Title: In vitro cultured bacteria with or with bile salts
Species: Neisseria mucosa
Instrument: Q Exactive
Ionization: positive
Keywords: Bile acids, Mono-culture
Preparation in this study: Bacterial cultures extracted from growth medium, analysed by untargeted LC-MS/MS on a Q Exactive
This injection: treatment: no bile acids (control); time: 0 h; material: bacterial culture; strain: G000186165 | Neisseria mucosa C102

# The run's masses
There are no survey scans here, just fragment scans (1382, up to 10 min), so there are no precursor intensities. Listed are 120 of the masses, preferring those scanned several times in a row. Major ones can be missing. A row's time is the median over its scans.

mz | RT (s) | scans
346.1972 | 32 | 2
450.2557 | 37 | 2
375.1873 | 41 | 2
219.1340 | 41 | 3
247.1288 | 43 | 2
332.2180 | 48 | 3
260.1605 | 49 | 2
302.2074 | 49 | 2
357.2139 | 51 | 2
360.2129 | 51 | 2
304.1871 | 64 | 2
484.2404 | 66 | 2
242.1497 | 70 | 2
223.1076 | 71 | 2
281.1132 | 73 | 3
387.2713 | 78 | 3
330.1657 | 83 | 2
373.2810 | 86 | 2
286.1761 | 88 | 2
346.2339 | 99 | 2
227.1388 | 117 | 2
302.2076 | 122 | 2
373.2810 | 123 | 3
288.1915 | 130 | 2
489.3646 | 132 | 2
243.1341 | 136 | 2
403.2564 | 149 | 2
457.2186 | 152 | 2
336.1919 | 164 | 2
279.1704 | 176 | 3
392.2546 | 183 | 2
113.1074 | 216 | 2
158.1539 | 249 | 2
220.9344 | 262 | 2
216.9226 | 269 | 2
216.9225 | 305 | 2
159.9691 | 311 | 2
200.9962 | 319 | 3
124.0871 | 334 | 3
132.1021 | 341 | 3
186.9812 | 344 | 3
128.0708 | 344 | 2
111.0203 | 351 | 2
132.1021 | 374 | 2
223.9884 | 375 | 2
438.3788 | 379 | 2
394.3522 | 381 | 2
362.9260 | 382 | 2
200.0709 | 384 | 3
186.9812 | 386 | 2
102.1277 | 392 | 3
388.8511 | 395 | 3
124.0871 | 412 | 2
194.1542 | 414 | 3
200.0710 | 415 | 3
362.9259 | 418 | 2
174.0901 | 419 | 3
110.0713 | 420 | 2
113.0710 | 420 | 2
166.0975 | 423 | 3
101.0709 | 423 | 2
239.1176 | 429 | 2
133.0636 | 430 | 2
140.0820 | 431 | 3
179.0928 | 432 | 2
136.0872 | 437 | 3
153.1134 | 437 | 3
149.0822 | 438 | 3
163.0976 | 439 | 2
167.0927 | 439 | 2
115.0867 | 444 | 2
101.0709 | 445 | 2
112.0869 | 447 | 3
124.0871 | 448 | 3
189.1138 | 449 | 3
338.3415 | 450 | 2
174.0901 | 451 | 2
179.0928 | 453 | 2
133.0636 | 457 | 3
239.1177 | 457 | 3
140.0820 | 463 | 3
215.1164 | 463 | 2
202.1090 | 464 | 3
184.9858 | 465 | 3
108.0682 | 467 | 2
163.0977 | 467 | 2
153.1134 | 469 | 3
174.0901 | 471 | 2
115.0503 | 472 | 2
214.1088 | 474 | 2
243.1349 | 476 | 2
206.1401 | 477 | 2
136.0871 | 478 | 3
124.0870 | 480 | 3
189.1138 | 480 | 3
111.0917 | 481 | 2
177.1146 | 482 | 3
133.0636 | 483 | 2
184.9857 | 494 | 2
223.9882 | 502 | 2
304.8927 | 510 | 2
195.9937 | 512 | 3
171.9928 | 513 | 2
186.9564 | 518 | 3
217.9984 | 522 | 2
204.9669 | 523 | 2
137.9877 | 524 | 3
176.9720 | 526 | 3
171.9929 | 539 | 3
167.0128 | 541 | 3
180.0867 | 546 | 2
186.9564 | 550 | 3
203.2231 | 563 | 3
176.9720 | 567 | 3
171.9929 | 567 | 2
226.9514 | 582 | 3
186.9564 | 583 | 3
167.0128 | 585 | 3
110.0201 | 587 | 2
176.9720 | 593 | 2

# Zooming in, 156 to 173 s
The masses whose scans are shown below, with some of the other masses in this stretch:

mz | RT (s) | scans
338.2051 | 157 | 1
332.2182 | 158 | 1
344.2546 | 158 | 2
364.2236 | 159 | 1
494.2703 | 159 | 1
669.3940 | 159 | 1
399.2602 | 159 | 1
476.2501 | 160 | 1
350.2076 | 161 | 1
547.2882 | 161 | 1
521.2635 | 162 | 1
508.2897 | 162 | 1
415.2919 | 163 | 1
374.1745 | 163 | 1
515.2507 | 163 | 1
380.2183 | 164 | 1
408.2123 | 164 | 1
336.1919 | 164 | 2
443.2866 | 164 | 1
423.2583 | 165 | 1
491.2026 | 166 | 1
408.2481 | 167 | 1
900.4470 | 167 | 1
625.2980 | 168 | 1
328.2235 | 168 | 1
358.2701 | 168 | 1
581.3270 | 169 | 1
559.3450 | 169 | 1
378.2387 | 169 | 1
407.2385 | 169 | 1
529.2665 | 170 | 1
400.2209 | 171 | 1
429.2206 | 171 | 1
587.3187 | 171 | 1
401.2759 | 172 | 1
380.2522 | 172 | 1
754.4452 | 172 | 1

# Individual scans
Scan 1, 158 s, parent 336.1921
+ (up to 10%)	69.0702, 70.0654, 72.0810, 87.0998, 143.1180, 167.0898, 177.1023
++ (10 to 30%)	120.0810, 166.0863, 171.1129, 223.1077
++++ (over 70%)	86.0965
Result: [M+H]+ of C17H25N3O4; a weak lead is Ile-Gly-Phe, CCC(C)C(N)C(=O)NCC(=O)NC(Cc1ccccc1)C(=O)O or something close to it. Class: Polypeptides.
Fragment ions:
  223.1077: C11H15N2O3+
  177.1023: C10H13N2O+
  171.1129: C8H15N2O2+
  166.0863: C9H12NO2+
  143.1180: C7H15N2O+
  120.0810: C8H10N+
  86.0965: C5H12N+
  69.0702: C5H9+

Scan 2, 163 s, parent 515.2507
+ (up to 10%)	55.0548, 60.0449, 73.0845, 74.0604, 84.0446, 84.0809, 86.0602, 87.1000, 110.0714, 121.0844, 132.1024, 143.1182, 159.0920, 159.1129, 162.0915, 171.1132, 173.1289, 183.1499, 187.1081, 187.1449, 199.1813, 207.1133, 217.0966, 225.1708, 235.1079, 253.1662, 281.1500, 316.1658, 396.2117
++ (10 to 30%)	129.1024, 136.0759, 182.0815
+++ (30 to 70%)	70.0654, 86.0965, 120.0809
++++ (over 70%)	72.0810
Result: Fragments with one fitting formula: 159.1129 C7H15N2O2+, 136.0759 C8H10NO+, 129.1024 C6H13N2O+, 120.0809 C8H10N+, 110.0714 C5H8N3+, 86.0965 C5H12N+, 84.0809 C5H10N+, 72.0810 C4H10N+, 70.0654 C4H8N+. Commonly read as 120.0809 (phenylalanine immonium), 86.0965 (leucine or isoleucine immonium), 70.0654 (proline immonium), though other structures fit. Candidate ion formulas, none certain: C26H35N4O7+, score 0.11.

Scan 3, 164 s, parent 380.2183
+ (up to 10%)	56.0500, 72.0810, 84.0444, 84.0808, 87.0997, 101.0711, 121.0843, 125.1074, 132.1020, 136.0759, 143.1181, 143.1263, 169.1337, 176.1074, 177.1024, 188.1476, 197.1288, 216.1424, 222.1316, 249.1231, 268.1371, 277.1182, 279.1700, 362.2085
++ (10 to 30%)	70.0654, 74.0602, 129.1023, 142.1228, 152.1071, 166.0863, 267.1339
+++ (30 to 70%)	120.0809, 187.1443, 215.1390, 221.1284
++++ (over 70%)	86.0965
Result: Ion C19H30N3O5+, likely [M+H]+ of C19H29N3O5; structure open. Class: Polypeptides.
Fragment ions:
  267.1339: C13H19N2O4+
  249.1231: C13H17N2O3+
  221.1284: C12H17N2O2+
  215.1390: C10H19N2O3+
  187.1443: C9H19N2O2+
  177.1024: C10H13N2O+
  176.1074: C11H14NO+
  169.1337: C9H17N2O+
  166.0863: C9H12NO2+
  152.1071: C9H14NO+
  143.1181: C7H15N2O+
  142.1228: C8H16NO+
  132.1020: C6H14NO2+
  129.1023: C6H13N2O+
  125.1074: C7H13N2+
  120.0809: C8H10N+
  101.0711: C4H9N2O+
  86.0965: C5H12N+
  84.0808: C5H10N+
  84.0444: C4H6NO+
  74.0602: C3H8NO+
  72.0810: C4H10N+
  70.0654: C4H8N+
Chance of each structure for C19H29N3O5 [M+H]+:
  16% Thr-Phe-Ile, CCC(C)C(NC(=O)C(Cc1ccccc1)NC(=O)C(N)C(C)O)C(=O)O
  5% Thr-Phe-Leu, CC(C)CC(NC(=O)C(Cc1ccccc1)NC(=O)C(N)C(C)O)C(=O)O
  79% none of these

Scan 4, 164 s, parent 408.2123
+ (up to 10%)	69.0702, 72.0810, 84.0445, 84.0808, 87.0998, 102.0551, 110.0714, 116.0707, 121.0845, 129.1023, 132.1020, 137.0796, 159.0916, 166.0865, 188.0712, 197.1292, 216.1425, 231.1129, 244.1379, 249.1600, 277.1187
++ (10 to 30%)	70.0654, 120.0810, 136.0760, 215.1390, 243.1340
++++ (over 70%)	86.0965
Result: Ion C20H30N3O6+, likely [M+H]+ of C20H29N3O6; structure open. Class: Polypeptides.
Fragment ions:
  277.1187: C14H17N2O4+
  243.1340: C11H19N2O4+
  231.1129: C13H15N2O2+
  215.1390: C10H19N2O3+
  166.0865: C9H12NO2+
  136.0760: C8H10NO+
  132.1020: C6H14NO2+
  129.1023: C6H13N2O+
  120.0810: C8H10N+
  110.0714: C5H8N3+
  102.0551: C4H8NO2+
  86.0965: C5H12N+
  84.0808: C5H10N+
  84.0445: C4H6NO+
  72.0810: C4H10N+
  70.0654: C4H8N+
Chance of each structure for C20H29N3O6 [M+H]+:
  10% Glu-Phe-Ile, CCC(C)C(NC(=O)C(Cc1ccccc1)NC(=O)C(N)CCC(=O)O)C(=O)O
  7% Glu-Ile-Phe, CCC(C)C(NC(=O)C(N)CCC(=O)O)C(=O)NC(Cc1ccccc1)C(=O)O
  83% none of these

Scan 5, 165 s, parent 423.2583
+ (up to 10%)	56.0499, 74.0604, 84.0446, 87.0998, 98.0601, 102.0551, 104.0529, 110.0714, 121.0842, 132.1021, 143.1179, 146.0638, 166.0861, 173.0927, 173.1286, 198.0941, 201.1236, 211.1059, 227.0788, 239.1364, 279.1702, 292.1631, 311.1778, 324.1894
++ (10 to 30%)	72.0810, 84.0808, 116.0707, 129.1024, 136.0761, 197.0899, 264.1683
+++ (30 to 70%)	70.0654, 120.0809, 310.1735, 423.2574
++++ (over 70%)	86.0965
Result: Best ion formula, uncertain: C19H36N4NaO5+.
Fragment ions:
  423.2574: precursor
  324.1894: C14H27N3NaO4+ (C5H9NO lost)
  310.1735: C13H25N3NaO4+
  279.1702: C15H23N2O3+
  264.1683: C12H23N3NaO2+
  239.1364: C10H20N2NaO3+
  211.1059: C8H16N2NaO3+
  197.0899: C7H14N2NaO3+
  173.1286: C8H17N2O2+
  173.0927: C7H13N2O3+
  166.0861: C9H12NO2+
  136.0761: C8H10NO+
  132.1021: C6H14NO2+
  129.1024: C6H13N2O+
  120.0809: C8H10N+
  116.0707: C5H10NO2+
  110.0714: C5H8N3+
  102.0551: C4H8NO2+
  98.0601: C5H8NO+
  86.0965: C5H12N+
  84.0808: C5H10N+
  84.0446: C4H6NO+
  72.0810: C4H10N+
  70.0654: C4H8N+
  56.0499: C3H6N+

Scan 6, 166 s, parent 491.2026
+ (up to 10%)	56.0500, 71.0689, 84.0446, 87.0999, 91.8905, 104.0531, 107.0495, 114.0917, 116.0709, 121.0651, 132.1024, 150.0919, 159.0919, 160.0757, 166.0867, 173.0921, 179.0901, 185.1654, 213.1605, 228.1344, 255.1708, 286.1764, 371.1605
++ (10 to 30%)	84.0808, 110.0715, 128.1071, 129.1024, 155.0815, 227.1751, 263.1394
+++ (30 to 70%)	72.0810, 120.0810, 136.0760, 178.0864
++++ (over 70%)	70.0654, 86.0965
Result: Candidate ion formulas, none certain: C24H31N2O9+, score 0.74. Under C24H31N2O9+: assigned product ions: 371.1605 C20H23N2O5+, 263.1394 C14H19N2O3+, 255.1708 C13H23N2O3+, 227.1751 C12H23N2O2+, 213.1605 C11H21N2O2+, 185.1654 C10H21N2O+, 178.0864 C10H12NO2+, 173.0921 C7H13N2O3+, 166.0867 C9H12NO2+, 160.0757 C10H10NO+, 159.0919 C10H11N2+, 155.0815 C7H11N2O2+, 150.0919 C9H12NO+, 136.0760 C8H10NO+, 132.1024 C6H14NO2+, 129.1024 C6H13N2O+, 128.1071 C7H14NO+, 121.0651 C8H9O+, 120.0810 C8H10N+, 116.0709 C5H10NO2+, 114.0917 C6H12NO+, 107.0495 C7H7O+, 86.0965 C5H12N+, 84.0808 C5H10N+, 84.0446 C4H6NO+, 72.0810 C4H10N+, 70.0654 C4H8N+, 56.0500 C3H6N+.

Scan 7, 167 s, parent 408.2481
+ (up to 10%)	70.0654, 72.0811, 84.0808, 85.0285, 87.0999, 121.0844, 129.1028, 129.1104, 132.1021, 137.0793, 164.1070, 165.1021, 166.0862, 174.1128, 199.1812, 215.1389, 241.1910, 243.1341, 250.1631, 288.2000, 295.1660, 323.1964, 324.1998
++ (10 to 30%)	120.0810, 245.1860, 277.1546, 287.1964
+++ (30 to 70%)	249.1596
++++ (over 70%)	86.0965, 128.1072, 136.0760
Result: [M+H]+ of C21H33N3O5; a weak lead is Tyr-Leu-Ile, CCC(C)C(NC(=O)C(CC(C)C)NC(=O)C(N)Cc1ccc(O)cc1)C(=O)O or something close to it.
Fragment ions:
  323.1964: C17H27N2O4+ (C4H7NO lost)
  287.1964: C14H27N2O4+
  277.1546: C15H21N2O3+
  249.1596: C14H21N2O2+
  245.1860: C12H25N2O3+
  136.0760: C8H10NO+
  132.1021: C6H14NO2+
  128.1072: C7H14NO+
  120.0810: C8H10N+
  86.0965: C5H12N+
  70.0654: C4H8N+

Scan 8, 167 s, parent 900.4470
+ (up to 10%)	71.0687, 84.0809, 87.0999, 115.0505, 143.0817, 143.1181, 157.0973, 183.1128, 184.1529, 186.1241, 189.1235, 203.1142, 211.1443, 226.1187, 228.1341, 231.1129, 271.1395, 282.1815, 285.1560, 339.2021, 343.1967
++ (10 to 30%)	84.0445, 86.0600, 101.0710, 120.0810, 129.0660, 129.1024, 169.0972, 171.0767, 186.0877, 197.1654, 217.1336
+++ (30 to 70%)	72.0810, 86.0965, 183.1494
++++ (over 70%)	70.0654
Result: Best ion formula, uncertain: C47H62N7O11+. The call may need more than this one scan.
Fragment ions:
  343.1967: C14H31O9+
  285.1560: C12H21N4O4+
  282.1815: C14H24N3O3+
  231.1129: C13H15N2O2+
  228.1341: C10H18N3O3+
  226.1187: C10H16N3O3+
  217.1336: C13H17N2O+
  211.1443: C11H19N2O2+
  203.1142: C7H15N4O3+
  197.1654: C11H21N2O+
  189.1235: C8H17N2O3+
  186.1241: C8H16N3O2+
  186.0877: C7H12N3O3+
  183.1494: C10H19N2O+
  183.1128: C9H15N2O2+
  171.0767: C7H11N2O3+
  169.0972: C8H13N2O2+
  157.0973: C7H13N2O2+
  143.1181: C7H15N2O+
  143.0817: C6H11N2O2+
  129.1024: C6H13N2O+
  129.0660: C5H9N2O2+
  120.0810: C8H10N+
  115.0505: C4H7N2O2+
  101.0710: C4H9N2O+
  86.0965: C5H12N+
  86.0600: C4H8NO+
  84.0809: C5H10N+
  84.0445: C4H6NO+
  72.0810: C4H10N+
  70.0654: C4H8N+

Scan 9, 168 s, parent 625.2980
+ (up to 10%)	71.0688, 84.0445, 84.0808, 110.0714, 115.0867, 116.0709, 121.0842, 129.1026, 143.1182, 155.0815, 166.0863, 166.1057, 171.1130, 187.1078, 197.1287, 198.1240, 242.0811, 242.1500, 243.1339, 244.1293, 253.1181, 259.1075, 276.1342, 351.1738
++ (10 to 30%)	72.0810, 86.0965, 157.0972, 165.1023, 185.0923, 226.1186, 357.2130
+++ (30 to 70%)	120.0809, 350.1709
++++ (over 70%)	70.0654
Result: [M+H]+ of C31H40N6O8; a weak lead is NC(=O)CCC(NC(=O)C(N)Cc1ccccc1)C(=O)N1CCCC1C(=O)NC(CO)C(=O)NC(Cc1ccccc1)C(=O)O or something close to it.
Fragment ions:
  357.2130: C16H29N4O5+
  350.1709: C17H24N3O5+
  276.1342: C14H18N3O3+
  253.1181: C12H17N2O4+
  242.1500: C11H20N3O3+
  226.1186: C10H16N3O3+
  185.0923: C8H13N2O3+
  171.1130: C8H15N2O2+
  166.0863: C9H12NO2+
  165.1023: C9H13N2O+
  157.0972: C7H13N2O2+
  155.0815: C7H11N2O2+
  143.1182: C7H15N2O+
  120.0809: C8H10N+
  115.0867: C5H11N2O+
  86.0965: C5H12N+
  72.0810: C4H10N+
  70.0654: C4H8N+

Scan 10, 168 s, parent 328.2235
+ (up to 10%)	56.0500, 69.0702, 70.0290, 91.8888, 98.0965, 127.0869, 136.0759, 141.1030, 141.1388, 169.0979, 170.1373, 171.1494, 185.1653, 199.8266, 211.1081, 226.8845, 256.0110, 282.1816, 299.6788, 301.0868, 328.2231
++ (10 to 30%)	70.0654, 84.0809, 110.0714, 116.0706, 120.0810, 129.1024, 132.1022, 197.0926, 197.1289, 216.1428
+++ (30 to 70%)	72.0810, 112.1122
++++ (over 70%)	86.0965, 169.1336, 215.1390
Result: Ion C16H30N3O4+, likely [M+H]+ of C16H29N3O4; structure open.
Fragment ions:
  328.2231: precursor
  282.1816: C14H24N3O3+ (C2H6O lost)
  215.1390: C10H19N2O3+
  211.1081: C10H15N2O3+
  197.1289: C10H17N2O2+
  197.0926: C9H13N2O3+
  185.1653: C10H21N2O+
  171.1494: C9H19N2O+
  169.1336: C9H17N2O+
  169.0979: C8H13N2O2+
  141.1388: C8H17N2+
  141.1030: C7H13N2O+
  136.0759: C8H10NO+
  132.1022: C6H14NO2+
  129.1024: C6H13N2O+
  127.0869: C6H11N2O+
  120.0810: C8H10N+
  116.0706: C5H10NO2+
  112.1122: C7H14N+
  110.0714: C5H8N3+
  98.0965: C6H12N+
  86.0965: C5H12N+
  84.0809: C5H10N+
  72.0810: C4H10N+
  70.0654: C4H8N+
  70.0290: C3H4NO+
  69.0702: C5H9+
  56.0500: C3H6N+

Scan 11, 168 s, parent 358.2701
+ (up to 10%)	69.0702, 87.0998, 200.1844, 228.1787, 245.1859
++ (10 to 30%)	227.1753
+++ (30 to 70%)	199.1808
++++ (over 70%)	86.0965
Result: Ion C18H36N3O4+, likely [M+H]+ of C18H35N3O4; structure open.
Fragment ions:
  245.1859: C12H25N2O3+
  227.1753: C12H23N2O2+
  199.1808: C11H23N2O+
  86.0965: C5H12N+
Chance of each structure for C18H35N3O4 [M+H]+:
  15% Leu-leu-leu, CC(C)CC(N)C(=O)NC(CC(C)C)C(=O)NC(CC(C)C)C(=O)O
  4% Ile-Ile-Ile, CCC(C)C(N)C(=O)NC(C(=O)NC(C(=O)O)C(C)CC)C(C)CC
  81% none of these

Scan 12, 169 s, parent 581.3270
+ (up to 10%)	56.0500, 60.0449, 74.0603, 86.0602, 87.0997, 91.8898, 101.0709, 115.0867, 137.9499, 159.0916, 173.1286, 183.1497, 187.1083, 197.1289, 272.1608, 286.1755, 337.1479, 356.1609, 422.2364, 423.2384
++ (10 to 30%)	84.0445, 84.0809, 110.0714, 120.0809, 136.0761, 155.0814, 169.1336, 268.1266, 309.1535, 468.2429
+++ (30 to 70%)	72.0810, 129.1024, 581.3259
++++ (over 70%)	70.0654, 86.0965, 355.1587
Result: Ion C25H46N6NaO8+, likely [M+Na]+ of C25H46N6O8; structure open. Another ion of the same compound would help confirm this.
Fragment ions:
  581.3259: precursor
  468.2429: C19H35N5NaO7+
  355.1587: C13H24N4NaO6+
  309.1535: C12H22N4NaO4+
  272.1608: C12H22N3O4+
  268.1266: C10H19N3NaO4+
  197.1289: C10H17N2O2+
  187.1083: C8H15N2O3+
  183.1497: C10H19N2O+
  173.1286: C8H17N2O2+
  169.1336: C9H17N2O+
  159.0916: C10H11N2+
  155.0814: C7H11N2O2+
  136.0761: C8H10NO+
  129.1024: C6H13N2O+
  120.0809: C8H10N+
  115.0867: C5H11N2O+
  110.0714: C5H8N3+
  101.0709: C4H9N2O+
  86.0965: C5H12N+
  86.0602: C4H8NO+
  84.0809: C5H10N+
  84.0445: C4H6NO+
  74.0603: C3H8NO+
  72.0810: C4H10N+
  70.0654: C4H8N+
  60.0449: C2H6NO+
  56.0500: C3H6N+

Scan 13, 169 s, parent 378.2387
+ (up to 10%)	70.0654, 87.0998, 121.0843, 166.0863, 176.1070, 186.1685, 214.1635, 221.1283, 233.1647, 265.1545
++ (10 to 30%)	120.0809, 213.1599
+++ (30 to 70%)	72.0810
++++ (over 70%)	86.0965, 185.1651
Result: Ion C20H32N3O4+, likely [M+H]+ of C20H31N3O4; structure open. Class: Polypeptides.
Fragment ions:
  265.1545: C14H21N2O3+
  233.1647: C14H21N2O+
  213.1599: C11H21N2O2+
  185.1651: C10H21N2O+
  166.0863: C9H12NO2+
  120.0809: C8H10N+
  86.0965: C5H12N+
  72.0810: C4H10N+
Chance of each structure for C20H31N3O4 [M+H]+:
  19% Val-Leu-Phe, CC(C)CC(NC(=O)C(N)C(C)C)C(=O)NC(Cc1ccccc1)C(=O)O
  8% Val-Ile-Phe, CCC(C)C(NC(=O)C(N)C(C)C)C(=O)NC(Cc1ccccc1)C(=O)O
  73% none of these

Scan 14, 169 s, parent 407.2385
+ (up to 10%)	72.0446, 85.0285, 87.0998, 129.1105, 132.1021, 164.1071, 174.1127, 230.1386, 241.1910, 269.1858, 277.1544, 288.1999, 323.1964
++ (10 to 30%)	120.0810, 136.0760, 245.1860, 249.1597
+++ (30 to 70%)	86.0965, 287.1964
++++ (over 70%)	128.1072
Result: Mass differences fit C6H10O5 to 245.1860. Candidate ion formulas, none certain: C18H35N2O8+, score 0.50. Under C18H35N2O8+: fragments: 323.1964 C17H27N2O4+, 287.1964 C14H27N2O4+, 245.1860 C12H25N2O3+, 241.1910 C13H25N2O2+, 174.1127 C8H16NO3+, 136.0760 C8H10NO+, 128.1072 C7H14NO+, 120.0810 C8H10N+, 86.0965 C5H12N+.

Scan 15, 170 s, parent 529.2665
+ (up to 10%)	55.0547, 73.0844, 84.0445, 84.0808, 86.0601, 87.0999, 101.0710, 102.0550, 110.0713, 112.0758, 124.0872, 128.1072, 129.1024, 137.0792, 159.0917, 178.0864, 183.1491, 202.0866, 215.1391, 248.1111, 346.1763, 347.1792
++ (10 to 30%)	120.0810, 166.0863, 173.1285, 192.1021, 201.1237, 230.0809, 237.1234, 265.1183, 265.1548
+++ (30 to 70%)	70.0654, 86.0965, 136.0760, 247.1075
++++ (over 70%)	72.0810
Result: Best ion formula, uncertain: C27H37N4O7+. The call may need more than this one scan.
Fragment ions:
  346.1763: C18H24N3O4+
  265.1548: C14H21N2O3+
  265.1183: C13H17N2O4+
  247.1075: C13H15N2O3+
  237.1234: C12H17N2O3+
  230.0809: C13H12NO3+
  215.1391: C10H19N2O3+
  202.0866: C12H12NO2+
  201.1237: C9H17N2O3+
  192.1021: C11H14NO2+
  178.0864: C10H12NO2+
  173.1285: C8H17N2O2+
  166.0863: C9H12NO2+
  136.0760: C8H10NO+
  129.1024: C6H13N2O+
  124.0872: C6H10N3+
  120.0810: C8H10N+
  112.0758: C6H10NO+
  110.0713: C5H8N3+
  102.0550: C4H8NO2+
  86.0965: C5H12N+
  86.0601: C4H8NO+
  84.0808: C5H10N+
  84.0445: C4H6NO+
  72.0810: C4H10N+
  70.0654: C4H8N+
  55.0547: C4H7+

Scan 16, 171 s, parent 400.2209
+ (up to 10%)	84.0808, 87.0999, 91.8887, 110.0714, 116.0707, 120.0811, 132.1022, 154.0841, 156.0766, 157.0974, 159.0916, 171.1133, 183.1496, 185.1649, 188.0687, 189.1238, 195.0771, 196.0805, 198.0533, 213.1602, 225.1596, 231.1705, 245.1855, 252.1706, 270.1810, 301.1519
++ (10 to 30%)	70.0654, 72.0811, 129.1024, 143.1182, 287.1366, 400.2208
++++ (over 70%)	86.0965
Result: Comes out with scan 13, and the two masses fit one molecule, C20H31N3O4, as [M+H]+ there and [M+Na]+ here. The ion is then C20H31N3NaO4+.
Fragment ions:
  400.2208: precursor
  287.1366: C14H20N2NaO3+
  270.1810: C13H24N3O3+
  245.1855: C12H25N2O3+
  213.1602: C11H21N2O2+
  195.0771: C9H11N2O3+
  188.0687: C9H11NNaO2+
  185.1649: C10H21N2O+
  171.1133: C8H15N2O2+
  157.0974: C7H13N2O2+
  143.1182: C7H15N2O+
  132.1022: C6H14NO2+
  129.1024: C6H13N2O+
  120.0811: C8H10N+
  86.0965: C5H12N+
  84.0808: C5H10N+
  72.0811: C4H10N+
  70.0654: C4H8N+

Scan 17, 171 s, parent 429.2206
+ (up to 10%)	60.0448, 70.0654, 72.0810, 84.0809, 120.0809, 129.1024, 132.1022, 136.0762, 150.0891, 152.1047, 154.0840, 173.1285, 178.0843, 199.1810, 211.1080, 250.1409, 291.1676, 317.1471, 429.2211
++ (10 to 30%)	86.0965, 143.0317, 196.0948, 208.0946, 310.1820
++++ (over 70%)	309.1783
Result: Fragments with one fitting formula: 86.0965 C5H12N+, 70.0654 C4H8N+. Commonly read as 86.0965 (leucine or isoleucine immonium), though other structures fit.

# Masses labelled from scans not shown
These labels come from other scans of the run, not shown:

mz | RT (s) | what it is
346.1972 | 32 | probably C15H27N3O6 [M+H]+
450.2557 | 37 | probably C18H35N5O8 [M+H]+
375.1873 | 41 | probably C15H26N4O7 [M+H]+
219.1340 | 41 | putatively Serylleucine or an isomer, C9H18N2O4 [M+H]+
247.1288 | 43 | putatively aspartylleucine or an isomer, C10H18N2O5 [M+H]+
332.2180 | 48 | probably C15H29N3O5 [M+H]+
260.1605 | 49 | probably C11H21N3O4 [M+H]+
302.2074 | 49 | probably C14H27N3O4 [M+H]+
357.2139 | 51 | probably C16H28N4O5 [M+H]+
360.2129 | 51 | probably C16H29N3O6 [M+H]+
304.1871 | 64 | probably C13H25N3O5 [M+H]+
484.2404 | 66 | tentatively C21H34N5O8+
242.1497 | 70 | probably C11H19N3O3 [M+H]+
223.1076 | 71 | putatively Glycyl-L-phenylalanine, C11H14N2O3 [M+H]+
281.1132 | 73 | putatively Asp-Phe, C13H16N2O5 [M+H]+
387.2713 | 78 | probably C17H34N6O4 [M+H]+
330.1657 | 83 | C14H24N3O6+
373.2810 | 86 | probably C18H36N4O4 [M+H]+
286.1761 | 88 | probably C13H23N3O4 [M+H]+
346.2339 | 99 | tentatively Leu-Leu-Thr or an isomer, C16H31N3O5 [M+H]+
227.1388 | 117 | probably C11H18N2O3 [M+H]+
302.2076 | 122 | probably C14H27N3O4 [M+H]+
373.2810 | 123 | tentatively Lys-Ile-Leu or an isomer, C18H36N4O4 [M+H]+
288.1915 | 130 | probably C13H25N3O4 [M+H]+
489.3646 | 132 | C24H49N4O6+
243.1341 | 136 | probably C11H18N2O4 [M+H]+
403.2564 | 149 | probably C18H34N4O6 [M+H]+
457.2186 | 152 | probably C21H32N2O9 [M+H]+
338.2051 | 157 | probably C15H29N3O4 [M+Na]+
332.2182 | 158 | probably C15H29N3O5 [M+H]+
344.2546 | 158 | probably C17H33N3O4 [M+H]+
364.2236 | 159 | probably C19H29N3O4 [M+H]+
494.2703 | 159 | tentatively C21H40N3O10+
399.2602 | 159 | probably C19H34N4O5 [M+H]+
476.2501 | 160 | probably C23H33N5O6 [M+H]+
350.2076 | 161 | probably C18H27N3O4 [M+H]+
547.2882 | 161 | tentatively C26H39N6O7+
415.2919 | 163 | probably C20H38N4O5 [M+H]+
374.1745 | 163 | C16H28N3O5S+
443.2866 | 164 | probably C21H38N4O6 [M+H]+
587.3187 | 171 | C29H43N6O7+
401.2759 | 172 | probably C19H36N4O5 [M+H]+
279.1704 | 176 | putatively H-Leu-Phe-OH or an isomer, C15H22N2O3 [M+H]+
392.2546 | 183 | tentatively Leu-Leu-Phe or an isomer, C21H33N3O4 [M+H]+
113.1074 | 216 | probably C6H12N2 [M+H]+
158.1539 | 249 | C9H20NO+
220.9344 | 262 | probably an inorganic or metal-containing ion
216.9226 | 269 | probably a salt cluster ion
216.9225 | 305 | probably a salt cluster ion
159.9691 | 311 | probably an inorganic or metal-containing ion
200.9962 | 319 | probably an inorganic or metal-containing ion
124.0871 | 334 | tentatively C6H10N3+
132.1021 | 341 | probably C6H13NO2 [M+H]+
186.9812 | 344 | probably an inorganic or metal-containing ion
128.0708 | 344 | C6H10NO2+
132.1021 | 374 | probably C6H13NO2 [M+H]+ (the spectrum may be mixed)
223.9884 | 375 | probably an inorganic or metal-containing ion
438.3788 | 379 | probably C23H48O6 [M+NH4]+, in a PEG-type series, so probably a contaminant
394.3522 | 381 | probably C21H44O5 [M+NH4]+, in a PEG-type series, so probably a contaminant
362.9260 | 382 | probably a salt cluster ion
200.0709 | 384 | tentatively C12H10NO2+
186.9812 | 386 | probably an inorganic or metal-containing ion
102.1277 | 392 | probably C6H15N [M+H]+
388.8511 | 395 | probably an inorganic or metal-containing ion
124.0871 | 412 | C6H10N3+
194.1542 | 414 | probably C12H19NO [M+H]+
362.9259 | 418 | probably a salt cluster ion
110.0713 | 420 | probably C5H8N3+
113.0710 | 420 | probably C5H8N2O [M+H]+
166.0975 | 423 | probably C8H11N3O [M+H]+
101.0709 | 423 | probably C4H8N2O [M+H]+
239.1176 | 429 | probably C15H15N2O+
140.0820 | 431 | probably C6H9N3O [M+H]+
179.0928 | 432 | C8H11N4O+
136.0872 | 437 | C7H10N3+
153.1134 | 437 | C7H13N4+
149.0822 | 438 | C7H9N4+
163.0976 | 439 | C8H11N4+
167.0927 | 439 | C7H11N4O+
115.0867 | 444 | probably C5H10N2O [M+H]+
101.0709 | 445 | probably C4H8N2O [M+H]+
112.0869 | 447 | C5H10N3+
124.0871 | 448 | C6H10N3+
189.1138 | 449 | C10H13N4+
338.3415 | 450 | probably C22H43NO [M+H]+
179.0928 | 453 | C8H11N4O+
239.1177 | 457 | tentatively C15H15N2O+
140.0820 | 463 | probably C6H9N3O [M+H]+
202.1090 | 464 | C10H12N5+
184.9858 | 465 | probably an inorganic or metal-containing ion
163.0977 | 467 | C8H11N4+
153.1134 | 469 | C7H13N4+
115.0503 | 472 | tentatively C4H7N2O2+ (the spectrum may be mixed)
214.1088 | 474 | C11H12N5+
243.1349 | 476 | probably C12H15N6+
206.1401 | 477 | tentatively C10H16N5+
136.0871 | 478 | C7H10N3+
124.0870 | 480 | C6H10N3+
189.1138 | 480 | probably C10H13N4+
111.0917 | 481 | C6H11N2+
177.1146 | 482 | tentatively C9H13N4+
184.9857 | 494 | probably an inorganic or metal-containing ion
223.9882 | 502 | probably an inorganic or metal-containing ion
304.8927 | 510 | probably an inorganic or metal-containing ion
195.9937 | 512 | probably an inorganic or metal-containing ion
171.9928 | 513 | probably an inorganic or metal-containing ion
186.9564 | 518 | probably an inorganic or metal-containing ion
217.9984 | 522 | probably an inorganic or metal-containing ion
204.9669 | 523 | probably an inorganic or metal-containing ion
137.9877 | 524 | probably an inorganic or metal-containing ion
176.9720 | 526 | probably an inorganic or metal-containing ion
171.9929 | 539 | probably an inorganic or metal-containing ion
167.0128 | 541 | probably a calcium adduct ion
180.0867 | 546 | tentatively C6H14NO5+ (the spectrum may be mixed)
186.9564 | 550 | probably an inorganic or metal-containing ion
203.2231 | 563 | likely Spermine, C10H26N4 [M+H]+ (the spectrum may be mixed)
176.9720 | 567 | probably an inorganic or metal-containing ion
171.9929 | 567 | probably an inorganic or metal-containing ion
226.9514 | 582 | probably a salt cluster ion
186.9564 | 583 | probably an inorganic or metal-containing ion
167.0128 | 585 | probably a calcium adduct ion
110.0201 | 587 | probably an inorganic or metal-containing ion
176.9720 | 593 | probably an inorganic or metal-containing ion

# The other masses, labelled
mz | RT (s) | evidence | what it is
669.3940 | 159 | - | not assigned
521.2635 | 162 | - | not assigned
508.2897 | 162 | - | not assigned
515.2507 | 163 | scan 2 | not assigned
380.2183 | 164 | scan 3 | probably C19H29N3O5 [M+H]+
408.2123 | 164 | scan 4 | probably C20H29N3O6 [M+H]+
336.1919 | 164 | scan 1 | tentatively Ile-Gly-Phe or an isomer, C17H25N3O4 [M+H]+
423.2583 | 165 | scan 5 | tentatively C19H36N4NaO5+
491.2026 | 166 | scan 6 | not assigned
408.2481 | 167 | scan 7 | tentatively Tyr-Leu-Ile or an isomer, C21H33N3O5 [M+H]+
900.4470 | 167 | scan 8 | tentatively C47H62N7O11+
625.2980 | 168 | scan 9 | tentatively NC(=O)CCC(NC(=O)C(N)Cc1ccccc1)C(=O)N1CCCC1C(=O)NC(CO)C(=O)NC(Cc1ccccc1)C(=O)O or an isomer, C31H40N6O8 [M+H]+
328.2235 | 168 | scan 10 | probably C16H29N3O4 [M+H]+
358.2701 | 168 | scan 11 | probably C18H35N3O4 [M+H]+
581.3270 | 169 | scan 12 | probably C25H46N6O8 [M+Na]+
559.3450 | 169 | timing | probably [M+H]+ of the molecule that gives 581.3270 (C25H46N6O8)
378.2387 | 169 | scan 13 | probably C20H31N3O4 [M+H]+
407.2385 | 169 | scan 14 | not assigned
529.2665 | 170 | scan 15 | tentatively C27H37N4O7+
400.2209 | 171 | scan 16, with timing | probably [M+Na]+ of the molecule that gives 378.2387 (C20H31N3O4)
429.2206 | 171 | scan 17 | not assigned
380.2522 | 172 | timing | probably [M+Na]+ of the molecule that gives 358.2701 (C18H35N3O4)
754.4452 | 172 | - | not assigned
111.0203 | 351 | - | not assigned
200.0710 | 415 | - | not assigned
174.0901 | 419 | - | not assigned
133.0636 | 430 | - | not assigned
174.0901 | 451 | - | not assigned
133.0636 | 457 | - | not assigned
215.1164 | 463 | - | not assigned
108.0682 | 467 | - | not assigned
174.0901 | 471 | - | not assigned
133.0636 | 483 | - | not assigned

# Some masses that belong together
- At 168 s, 2 masses probably come from one molecule, C18H35N3O4: 358.2701 [M+H]+ and 380.2522 [M+Na]+.
- At 169 s, 2 masses probably come from one molecule, C25H46N6O8: 581.3270 [M+Na]+ and 559.3450 [M+H]+.
- At 169 s, 2 masses probably come from one molecule, C20H31N3O4: 378.2387 [M+H]+ and 400.2209 [M+Na]+.